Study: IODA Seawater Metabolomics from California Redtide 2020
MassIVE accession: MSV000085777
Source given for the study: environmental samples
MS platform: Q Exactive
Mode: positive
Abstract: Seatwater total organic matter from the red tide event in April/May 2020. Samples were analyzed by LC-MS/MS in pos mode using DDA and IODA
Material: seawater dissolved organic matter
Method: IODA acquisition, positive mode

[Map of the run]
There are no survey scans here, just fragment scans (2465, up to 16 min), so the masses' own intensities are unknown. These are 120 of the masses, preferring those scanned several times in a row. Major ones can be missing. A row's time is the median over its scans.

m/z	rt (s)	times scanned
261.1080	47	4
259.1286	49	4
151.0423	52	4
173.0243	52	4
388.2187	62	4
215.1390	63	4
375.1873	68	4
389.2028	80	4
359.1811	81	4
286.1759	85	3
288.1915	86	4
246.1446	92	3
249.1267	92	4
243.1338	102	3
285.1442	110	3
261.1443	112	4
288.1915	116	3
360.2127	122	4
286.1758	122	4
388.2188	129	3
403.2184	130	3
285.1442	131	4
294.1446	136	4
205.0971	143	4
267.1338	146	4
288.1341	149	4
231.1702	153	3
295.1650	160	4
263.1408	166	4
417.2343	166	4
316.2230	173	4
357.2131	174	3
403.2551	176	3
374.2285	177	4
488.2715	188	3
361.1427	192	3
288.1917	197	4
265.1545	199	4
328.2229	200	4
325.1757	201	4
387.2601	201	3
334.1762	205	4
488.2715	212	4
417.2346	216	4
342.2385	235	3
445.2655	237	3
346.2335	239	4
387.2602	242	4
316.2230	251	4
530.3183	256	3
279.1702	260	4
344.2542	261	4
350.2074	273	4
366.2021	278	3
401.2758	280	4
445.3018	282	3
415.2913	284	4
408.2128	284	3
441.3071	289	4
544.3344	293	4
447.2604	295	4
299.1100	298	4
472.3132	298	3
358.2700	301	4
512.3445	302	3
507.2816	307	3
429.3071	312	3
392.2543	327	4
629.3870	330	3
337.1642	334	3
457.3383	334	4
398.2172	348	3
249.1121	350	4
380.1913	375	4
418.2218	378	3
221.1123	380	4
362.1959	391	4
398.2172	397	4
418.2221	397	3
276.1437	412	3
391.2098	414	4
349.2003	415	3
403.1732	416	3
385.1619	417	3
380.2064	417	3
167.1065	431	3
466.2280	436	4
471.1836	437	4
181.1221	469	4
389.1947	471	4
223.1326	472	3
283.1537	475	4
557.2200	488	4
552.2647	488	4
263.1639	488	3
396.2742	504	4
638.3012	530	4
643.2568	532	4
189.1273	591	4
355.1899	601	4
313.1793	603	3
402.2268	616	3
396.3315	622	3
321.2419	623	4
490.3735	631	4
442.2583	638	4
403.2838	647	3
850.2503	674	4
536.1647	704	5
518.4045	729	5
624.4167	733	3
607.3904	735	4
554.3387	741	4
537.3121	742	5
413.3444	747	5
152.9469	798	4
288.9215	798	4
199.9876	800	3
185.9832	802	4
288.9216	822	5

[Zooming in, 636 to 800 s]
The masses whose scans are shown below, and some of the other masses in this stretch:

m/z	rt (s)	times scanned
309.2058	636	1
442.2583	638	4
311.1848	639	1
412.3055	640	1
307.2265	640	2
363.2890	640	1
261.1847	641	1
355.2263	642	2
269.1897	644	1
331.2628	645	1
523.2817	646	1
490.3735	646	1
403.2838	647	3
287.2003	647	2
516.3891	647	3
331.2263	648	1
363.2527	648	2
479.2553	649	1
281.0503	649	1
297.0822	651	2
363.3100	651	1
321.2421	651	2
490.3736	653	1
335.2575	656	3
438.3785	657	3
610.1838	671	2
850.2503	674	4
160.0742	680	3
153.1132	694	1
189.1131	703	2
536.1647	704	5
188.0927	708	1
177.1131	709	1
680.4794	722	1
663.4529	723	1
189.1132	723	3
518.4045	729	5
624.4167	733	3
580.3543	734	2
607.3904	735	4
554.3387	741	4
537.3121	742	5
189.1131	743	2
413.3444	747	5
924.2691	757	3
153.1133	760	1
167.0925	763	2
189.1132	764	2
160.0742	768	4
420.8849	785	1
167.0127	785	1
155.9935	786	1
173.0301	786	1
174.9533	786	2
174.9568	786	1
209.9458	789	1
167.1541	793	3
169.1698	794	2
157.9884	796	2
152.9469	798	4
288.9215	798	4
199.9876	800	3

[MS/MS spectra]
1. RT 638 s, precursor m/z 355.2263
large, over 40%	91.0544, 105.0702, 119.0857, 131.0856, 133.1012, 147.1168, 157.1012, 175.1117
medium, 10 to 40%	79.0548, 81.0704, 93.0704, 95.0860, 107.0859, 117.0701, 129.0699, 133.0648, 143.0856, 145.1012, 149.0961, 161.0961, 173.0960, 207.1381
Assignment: Composition C23H31O3+; not identified further.
Peaks: 79.0548: C6H7+ | 81.0704: C6H9+ | 91.0544: C7H7+ | 93.0704: C7H9+ | 95.0860: C7H11+ | 105.0702: C8H9+ | 107.0859: C8H11+ | 117.0701: C9H9+ | 119.0857: C9H11+ | 129.0699: C10H9+ | 133.0648: C9H9O+ | 143.0856: C11H11+ | 147.1168: C11H15+ | 149.0961: C10H13O+ | 157.1012: C12H13+ (loss of C11H18O3) | 161.0961: C11H13O+ (loss of C12H18O2) | 173.0960: C12H13O+ (loss of C11H18O2) | 175.1117: C12H15O+ (loss of C11H16O2) | 207.1381: C13H19O2+ (loss of C10H12O)

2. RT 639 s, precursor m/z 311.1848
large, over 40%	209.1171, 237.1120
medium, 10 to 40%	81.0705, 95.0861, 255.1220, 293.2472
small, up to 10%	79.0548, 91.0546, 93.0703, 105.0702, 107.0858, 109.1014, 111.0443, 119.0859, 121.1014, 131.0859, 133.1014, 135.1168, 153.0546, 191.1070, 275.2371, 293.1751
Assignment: Composition C17H27O5+; not identified further.
Peaks: 79.0548: C6H7+ | 81.0705: C6H9+ | 91.0546: C7H7+ | 93.0703: C7H9+ | 95.0861: C7H11+ | 105.0702: C8H9+ | 107.0858: C8H11+ | 109.1014: C8H13+ | 111.0443: C6H7O2+ | 119.0859: C9H11+ (loss of C8H16O5) | 135.1168: C10H15+ (loss of C7H12O5) | 153.0546: C8H9O3+ (loss of C9H18O2) | 191.1070: C12H15O2+ (loss of C5H12O3) | 209.1171: C12H17O3+ (loss of C5H10O2) | 237.1120: C13H17O4+ (loss of C4H10O) | 255.1220: C13H19O5+ (loss of C4H8) | 293.1751: C17H25O4+ (loss of H2O)

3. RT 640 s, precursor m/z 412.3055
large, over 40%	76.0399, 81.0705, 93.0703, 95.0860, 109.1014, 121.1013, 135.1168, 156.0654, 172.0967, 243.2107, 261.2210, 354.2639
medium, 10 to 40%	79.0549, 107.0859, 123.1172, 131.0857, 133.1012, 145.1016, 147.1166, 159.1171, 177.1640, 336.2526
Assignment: Best ion formula, uncertain: C23H42NO5+.
Peaks: 76.0399: C2H6NO2+ | 79.0549: C6H7+ | 81.0705: C6H9+ | 93.0703: C7H9+ | 95.0860: C7H11+ | 107.0859: C8H11+ | 109.1014: C8H13+ | 123.1172: C9H15+ | 135.1168: C10H15+ | 147.1166: C11H15+ | 156.0654: C7H10NO3+ | 159.1171: C12H15+ | 172.0967: C8H14NO3+ | 177.1640: C13H21+ | 261.2210: C18H29O+ (loss of C5H13NO4) | 336.2526: C20H34NO3+ (loss of C3H8O2) | 354.2639: C20H36NO4+ (loss of C3H6O)

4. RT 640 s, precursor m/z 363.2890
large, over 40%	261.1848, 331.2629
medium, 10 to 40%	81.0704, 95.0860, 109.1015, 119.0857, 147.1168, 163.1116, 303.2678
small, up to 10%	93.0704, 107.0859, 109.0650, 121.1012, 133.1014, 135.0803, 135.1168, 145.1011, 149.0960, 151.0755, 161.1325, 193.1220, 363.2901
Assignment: Composition C23H39O3+; not identified further.
Peaks: 81.0704: C6H9+ | 93.0704: C7H9+ | 95.0860: C7H11+ | 107.0859: C8H11+ | 109.0650: C7H9O+ | 109.1015: C8H13+ | 119.0857: C9H11+ | 135.0803: C9H11O+ | 135.1168: C10H15+ | 147.1168: C11H15+ | 149.0960: C10H13O+ | 151.0755: C9H11O2+ | 161.1325: C12H17+ | 163.1116: C11H15O+ | 193.1220: C12H17O2+ (loss of C11H22O) | 261.1848: C17H25O2+ (loss of C6H14O) | 303.2678: C21H35O+ (loss of C2H4O2) | 331.2629: C22H35O2+ (loss of CH4O) | 363.2901: C23H39O3+ (precursor)

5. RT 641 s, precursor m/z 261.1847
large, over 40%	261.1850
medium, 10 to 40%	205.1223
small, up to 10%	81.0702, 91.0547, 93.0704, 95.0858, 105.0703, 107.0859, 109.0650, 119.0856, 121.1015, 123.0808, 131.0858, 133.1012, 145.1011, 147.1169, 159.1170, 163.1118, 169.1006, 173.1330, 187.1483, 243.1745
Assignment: Composition C17H25O2+; not identified further.
Peaks: 81.0702: C6H9+ (loss of C11H16O2) | 91.0547: C7H7+ (loss of C10H18O2) | 93.0704: C7H9+ (loss of C10H16O2) | 95.0858: C7H11+ (loss of C10H14O2) | 105.0703: C8H9+ (loss of C9H16O2) | 107.0859: C8H11+ (loss of C9H14O2) | 109.0650: C7H9O+ (loss of C10H16O) | 119.0856: C9H11+ (loss of C8H14O2) | 123.0808: C8H11O+ (loss of C9H14O) | 147.1169: C11H15+ (loss of C6H10O2) | 159.1170: C12H15+ (loss of C5H10O2) | 163.1118: C11H15O+ (loss of C6H10O) | 173.1330: C13H17+ (loss of C4H8O2) | 187.1483: C14H19+ (loss of C3H6O2) | 205.1223: C13H17O2+ (loss of C4H8) | 243.1745: C17H23O+ (loss of H2O) | 261.1850: C17H25O2+ (precursor)

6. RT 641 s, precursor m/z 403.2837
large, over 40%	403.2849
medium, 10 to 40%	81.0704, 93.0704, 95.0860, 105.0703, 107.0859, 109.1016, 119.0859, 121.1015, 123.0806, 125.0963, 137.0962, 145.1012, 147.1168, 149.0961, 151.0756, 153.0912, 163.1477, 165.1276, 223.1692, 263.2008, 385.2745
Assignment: Composition C25H39O4+; not identified further.
Peaks: 81.0704: C6H9+ | 93.0704: C7H9+ | 95.0860: C7H11+ | 105.0703: C8H9+ | 107.0859: C8H11+ | 109.1016: C8H13+ | 119.0859: C9H11+ | 123.0806: C8H11O+ | 125.0963: C8H13O+ | 137.0962: C9H13O+ | 147.1168: C11H15+ | 149.0961: C10H13O+ | 151.0756: C9H11O2+ | 153.0912: C9H13O2+ | 163.1477: C12H19+ | 165.1276: C11H17O+ | 223.1692: C14H23O2+ (loss of C11H16O2) | 263.2008: C17H27O2+ (loss of C8H12O2) | 385.2745: C25H37O3+ (loss of H2O) | 403.2849: C25H39O4+ (precursor)

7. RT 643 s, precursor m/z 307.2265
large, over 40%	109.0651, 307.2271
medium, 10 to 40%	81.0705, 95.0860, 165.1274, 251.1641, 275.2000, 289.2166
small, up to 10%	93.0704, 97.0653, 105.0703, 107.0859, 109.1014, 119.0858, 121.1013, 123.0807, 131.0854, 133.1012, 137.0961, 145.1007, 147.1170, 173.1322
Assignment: Composition C19H31O3+; not identified further.
Candidates for C19H30O3 [M+H]+, with the chance of each: 9-(3-methyl-5-pentylfuran-2-yl)non-8-enoic acid, CCCCCc1cc(C)c(C=CCCCCCCC(=O)O)o1: 0.17 | not listed: 0.83
Peaks: 81.0705: C6H9+ | 93.0704: C7H9+ | 95.0860: C7H11+ | 97.0653: C6H9O+ | 105.0703: C8H9+ | 107.0859: C8H11+ | 109.0651: C7H9O+ (loss of C12H22O2) | 109.1014: C8H13+ (loss of C11H18O3) | 119.0858: C9H11+ (loss of C10H20O3) | 123.0807: C8H11O+ (loss of C11H20O2) | 137.0961: C9H13O+ (loss of C10H18O2) | 147.1170: C11H15+ (loss of C8H16O3) | 165.1274: C11H17O+ (loss of C8H14O2) | 173.1322: C13H17+ (loss of C6H14O3) | 251.1641: C15H23O3+ (loss of C4H8) | 275.2000: C18H27O2+ (loss of CH4O) | 289.2166: C19H29O2+ (loss of H2O) | 307.2271: C19H31O3+ (precursor)

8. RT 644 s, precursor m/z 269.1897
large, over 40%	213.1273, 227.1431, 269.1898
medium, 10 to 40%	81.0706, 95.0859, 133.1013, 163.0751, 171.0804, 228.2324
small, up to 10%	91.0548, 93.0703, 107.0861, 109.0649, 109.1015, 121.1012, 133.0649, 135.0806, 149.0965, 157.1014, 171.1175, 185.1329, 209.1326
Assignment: Composition C19H25O+; not identified further.
Peaks: 81.0706: C6H9+ (loss of C13H16O) | 91.0548: C7H7+ (loss of C12H18O) | 93.0703: C7H9+ (loss of C12H16O) | 95.0859: C7H11+ (loss of C12H14O) | 107.0861: C8H11+ (loss of C11H14O) | 109.0649: C7H9O+ (loss of C12H16) | 109.1015: C8H13+ (loss of C11H12O) | 133.0649: C9H9O+ (loss of C10H16) | 135.0806: C9H11O+ (loss of C10H14) | 149.0965: C10H13O+ (loss of C9H12) | 157.1014: C12H13+ (loss of C7H12O) | 171.0804: C12H11O+ (loss of C7H14) | 171.1175: C13H15+ (loss of C6H10O) | 185.1329: C14H17+ (loss of C5H8O) | 209.1326: C16H17+ (loss of C3H8O) | 213.1273: C15H17O+ (loss of C4H8) | 227.1431: C16H19O+ (loss of C3H6) | 269.1898: C19H25O+ (precursor)

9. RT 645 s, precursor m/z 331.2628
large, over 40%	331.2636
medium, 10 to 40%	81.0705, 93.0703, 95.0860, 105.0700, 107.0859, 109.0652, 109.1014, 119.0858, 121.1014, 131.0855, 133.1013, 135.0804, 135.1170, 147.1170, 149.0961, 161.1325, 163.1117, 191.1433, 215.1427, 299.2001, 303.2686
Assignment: Composition C22H35O2+; not identified further.
Peaks: 81.0705: C6H9+ | 93.0703: C7H9+ | 95.0860: C7H11+ | 105.0700: C8H9+ | 107.0859: C8H11+ | 109.0652: C7H9O+ | 109.1014: C8H13+ | 119.0858: C9H11+ | 135.0804: C9H11O+ (loss of C13H24O) | 135.1170: C10H15+ (loss of C12H20O2) | 147.1170: C11H15+ (loss of C11H20O2) | 149.0961: C10H13O+ (loss of C12H22O) | 161.1325: C12H17+ (loss of C10H18O2) | 163.1117: C11H15O+ (loss of C11H20O) | 191.1433: C13H19O+ (loss of C9H16O) | 215.1427: C15H19O+ (loss of C7H16O) | 303.2686: C21H35O+ (loss of CO) | 331.2636: C22H35O2+ (precursor)

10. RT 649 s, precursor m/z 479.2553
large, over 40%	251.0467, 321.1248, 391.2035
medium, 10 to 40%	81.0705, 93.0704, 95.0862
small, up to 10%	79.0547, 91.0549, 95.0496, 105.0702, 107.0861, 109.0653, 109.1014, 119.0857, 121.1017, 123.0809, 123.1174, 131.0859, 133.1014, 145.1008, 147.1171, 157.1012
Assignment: Tentative formulas, best first: C26H40O6P+, score 0.51. If right, neutral C26H39O6P, [M+H]+. Under C26H40O6P+: fragments: 391.2035 C22H32O4P+, 321.1248 C17H22O4P+, 251.0467 C12H12O4P+, 157.1012 C12H13+, 147.1171 C11H15+, 123.1174 C9H15+, 123.0809 C8H11O+, 119.0857 C9H11+, 109.1014 C8H13+, 109.0653 C7H9O+, 107.0861 C8H11+, 105.0702 C8H9+, 95.0862 C7H11+, 95.0496 C6H7O+, 93.0704 C7H9+, 91.0549 C7H7+, 81.0705 C6H9+, 79.0547 C6H7+.

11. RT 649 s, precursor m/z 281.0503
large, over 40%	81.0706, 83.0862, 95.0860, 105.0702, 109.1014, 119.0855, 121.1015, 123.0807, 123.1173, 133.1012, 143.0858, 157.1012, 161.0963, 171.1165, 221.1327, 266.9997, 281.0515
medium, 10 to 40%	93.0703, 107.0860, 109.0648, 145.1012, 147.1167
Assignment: By mass alone: 107.0860 C8H11+.

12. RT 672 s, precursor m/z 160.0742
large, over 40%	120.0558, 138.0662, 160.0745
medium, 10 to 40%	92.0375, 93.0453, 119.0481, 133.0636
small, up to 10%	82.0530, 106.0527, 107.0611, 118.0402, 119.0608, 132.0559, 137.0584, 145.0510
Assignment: Neutral losses: HCN to 133.0636. By mass alone: 145.0510 C7H5N4+, 120.0558 C6H6N3+, 118.0402 C6H4N3+, 93.0453 C5H5N2+.

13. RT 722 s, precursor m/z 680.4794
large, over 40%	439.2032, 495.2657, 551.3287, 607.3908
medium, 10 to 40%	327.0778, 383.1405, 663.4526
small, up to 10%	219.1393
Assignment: Likely Tris(2,4-di-tert-butylphenyl)phosphate, CC(C)(C)c1ccc(OP(=O)(Oc2ccc(C(C)(C)C)cc2C(C)(C)C)Oc2ccc(C(C)(C)C)cc2C(C)(C)C)c(C(C)(C)C)c1 (C42H63O4P, [M+NH4]+). Class: Organic phosphoric acids and derivatives.
Candidates for C42H63O4P [M+NH4]+, with the chance of each: Tris(2,4-di-tert-butylphenyl)phosphate, CC(C)(C)c1ccc(OP(=O)(Oc2ccc(C(C)(C)C)cc2C(C)(C)C)Oc2ccc(C(C)(C)C)cc2C(C)(C)C)c(C(C)(C)C)c1: 0.84 | not listed: 0.16
Peaks: 327.0778: C18H16O4P+ | 383.1405: C22H24O4P+ | 439.2032: C26H32O4P+ | 495.2657: C30H40O4P+ (loss of C12H27N) | 551.3287: C34H48O4P+ (loss of C8H19N) | 607.3908: C38H56O4P+ (loss of C4H11N) | 663.4526: C42H64O4P+ (loss of NH3)

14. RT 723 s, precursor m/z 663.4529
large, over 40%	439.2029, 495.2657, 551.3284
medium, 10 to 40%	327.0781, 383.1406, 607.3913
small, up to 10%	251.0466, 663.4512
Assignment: Comes out with scan 13, and the two masses fit one molecule, C42H63O4P, as [M+NH4]+ there and [M+H]+ here. Going by this scan only: Tentative formulas, best first: C42H64O4P+, score 0.70. If right, neutral C42H63O4P, [M+H]+. Under C42H64O4P+: assigned product ions: 607.3913 C38H56O4P+, 551.3284 C34H48O4P+, 495.2657 C30H40O4P+, 439.2029 C26H32O4P+, 383.1406 C22H24O4P+, 327.0781 C18H16O4P+. Neutral losses: C4H8 to 607.3913.

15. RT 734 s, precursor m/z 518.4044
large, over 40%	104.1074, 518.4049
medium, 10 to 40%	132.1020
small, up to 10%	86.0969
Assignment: Tentatively LDGCC 18:0, CCCCCCCCCCCCCCCCCC(=O)OCC(O)COC(OCC[N+](C)(C)C)C(=O)[O-] or a related isomer (C28H55NO7, [M+H]+).
Peaks: 104.1074: C5H14NO+ | 132.1020: C6H14NO2+ | 518.4049: C28H56NO7+ (precursor)

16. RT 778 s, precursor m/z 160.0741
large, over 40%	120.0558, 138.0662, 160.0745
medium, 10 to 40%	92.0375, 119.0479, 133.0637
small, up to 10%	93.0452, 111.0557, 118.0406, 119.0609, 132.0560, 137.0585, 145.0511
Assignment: Neutral losses: HCN to 133.0637. By mass alone: 120.0558 C6H6N3+, 93.0452 C5H5N2+.

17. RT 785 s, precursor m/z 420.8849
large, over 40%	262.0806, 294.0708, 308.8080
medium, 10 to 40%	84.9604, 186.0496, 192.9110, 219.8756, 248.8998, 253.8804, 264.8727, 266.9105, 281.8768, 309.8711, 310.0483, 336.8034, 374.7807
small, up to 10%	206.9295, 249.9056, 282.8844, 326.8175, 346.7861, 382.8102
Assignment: Likely inorganic or metal-containing ion.

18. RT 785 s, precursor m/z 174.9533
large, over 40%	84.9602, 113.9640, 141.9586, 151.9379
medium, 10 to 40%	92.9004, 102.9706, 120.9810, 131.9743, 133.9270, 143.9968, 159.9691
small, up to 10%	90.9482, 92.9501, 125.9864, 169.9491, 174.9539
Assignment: Likely inorganic or metal-containing ion.

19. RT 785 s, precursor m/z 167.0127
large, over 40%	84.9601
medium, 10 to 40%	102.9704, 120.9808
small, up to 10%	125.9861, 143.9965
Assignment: Likely inorganic or metal-containing ion.

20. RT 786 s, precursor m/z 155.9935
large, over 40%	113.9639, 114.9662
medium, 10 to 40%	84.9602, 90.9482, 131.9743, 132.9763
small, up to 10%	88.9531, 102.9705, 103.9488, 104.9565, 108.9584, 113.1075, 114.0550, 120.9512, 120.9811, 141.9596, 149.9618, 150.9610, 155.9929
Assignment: Likely inorganic or metal-containing ion.

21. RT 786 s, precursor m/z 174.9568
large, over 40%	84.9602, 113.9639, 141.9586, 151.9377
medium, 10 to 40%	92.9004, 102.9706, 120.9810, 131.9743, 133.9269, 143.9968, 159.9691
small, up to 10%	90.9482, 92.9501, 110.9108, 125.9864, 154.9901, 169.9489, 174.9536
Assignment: Likely inorganic or metal-containing ion.

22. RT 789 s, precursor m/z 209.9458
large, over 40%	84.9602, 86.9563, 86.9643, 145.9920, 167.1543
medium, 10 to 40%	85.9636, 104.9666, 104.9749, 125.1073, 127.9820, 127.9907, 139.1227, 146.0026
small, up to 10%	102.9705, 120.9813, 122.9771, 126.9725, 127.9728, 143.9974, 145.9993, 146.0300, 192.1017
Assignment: Likely inorganic or metal-containing ion. A better scan would help confirm this.

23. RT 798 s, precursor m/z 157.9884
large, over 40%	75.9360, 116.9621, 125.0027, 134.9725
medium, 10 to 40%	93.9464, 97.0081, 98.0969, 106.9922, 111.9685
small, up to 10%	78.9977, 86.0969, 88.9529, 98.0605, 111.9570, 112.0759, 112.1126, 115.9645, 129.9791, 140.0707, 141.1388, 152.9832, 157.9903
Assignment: Likely inorganic or metal-containing ion. A better scan would help confirm this.

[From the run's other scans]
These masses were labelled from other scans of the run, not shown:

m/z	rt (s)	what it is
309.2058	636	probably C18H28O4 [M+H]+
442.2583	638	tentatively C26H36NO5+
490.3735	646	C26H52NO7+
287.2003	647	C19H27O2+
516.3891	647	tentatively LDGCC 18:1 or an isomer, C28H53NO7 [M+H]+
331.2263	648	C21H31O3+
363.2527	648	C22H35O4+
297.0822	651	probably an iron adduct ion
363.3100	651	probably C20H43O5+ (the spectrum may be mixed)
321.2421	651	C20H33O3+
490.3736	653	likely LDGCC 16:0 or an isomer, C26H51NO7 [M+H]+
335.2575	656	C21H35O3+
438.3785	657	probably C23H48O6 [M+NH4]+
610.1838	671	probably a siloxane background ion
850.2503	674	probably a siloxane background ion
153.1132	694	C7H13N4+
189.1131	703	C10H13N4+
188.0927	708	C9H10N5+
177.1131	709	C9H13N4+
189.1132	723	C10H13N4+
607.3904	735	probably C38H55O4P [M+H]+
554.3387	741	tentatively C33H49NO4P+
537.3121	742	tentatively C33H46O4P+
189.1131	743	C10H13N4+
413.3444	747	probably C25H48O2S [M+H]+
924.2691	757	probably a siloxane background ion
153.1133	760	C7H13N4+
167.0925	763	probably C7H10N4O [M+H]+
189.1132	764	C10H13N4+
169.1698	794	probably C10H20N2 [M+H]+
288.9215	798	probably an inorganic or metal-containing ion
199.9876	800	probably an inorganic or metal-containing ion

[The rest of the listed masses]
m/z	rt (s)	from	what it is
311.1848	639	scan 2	C17H27O5+
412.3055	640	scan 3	tentatively C23H42NO5+
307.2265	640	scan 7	C19H31O3+
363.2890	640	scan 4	C23H39O3+
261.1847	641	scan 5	C17H25O2+
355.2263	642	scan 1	C23H31O3+
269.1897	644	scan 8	C19H25O+
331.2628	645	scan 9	C22H35O2+
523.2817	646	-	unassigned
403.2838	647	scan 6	C25H39O4+
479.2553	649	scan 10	unassigned
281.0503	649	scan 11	unassigned
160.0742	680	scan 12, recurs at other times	unassigned (perhaps background, or a peak's tail)
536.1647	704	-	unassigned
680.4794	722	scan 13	likely Tris(2,4-di-tert-butylphenyl)phosphate, C42H63O4P [M+NH4]+, usually a lab contaminant
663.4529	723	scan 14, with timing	probably [M+H]+ of the molecule that gives 680.4794 (likely Tris(2,4-di-tert-butylphenyl)phosphate), usually a lab contaminant
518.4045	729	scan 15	tentatively LDGCC 18:0 or an isomer, C28H55NO7 [M+H]+
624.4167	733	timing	probably [M+NH4]+ of the molecule that gives 607.3904 (C38H55O4P)
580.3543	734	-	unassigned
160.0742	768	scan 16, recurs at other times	unassigned (perhaps background, or a peak's tail)
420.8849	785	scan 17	probably an inorganic or metal-containing ion
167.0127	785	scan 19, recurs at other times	probably an inorganic or metal-containing ion (perhaps background, or a peak's tail)
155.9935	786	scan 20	probably an inorganic or metal-containing ion
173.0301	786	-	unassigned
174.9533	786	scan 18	probably an inorganic or metal-containing ion
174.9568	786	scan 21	probably an inorganic or metal-containing ion
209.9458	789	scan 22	probably an inorganic or metal-containing ion
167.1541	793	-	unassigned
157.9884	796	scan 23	probably an inorganic or metal-containing ion
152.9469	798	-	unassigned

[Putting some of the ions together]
- At 722 s, 2 masses probably come from one molecule, likely Tris(2,4-di-tert-butylphenyl)phosphate (C42H63O4P), usually a lab contaminant: 680.4794 [M+NH4]+ and 663.4529 [M+H]+.
- At 735 s, 2 masses probably come from one molecule, C38H55O4P: 607.3904 [M+H]+ and 624.4167 [M+NH4]+.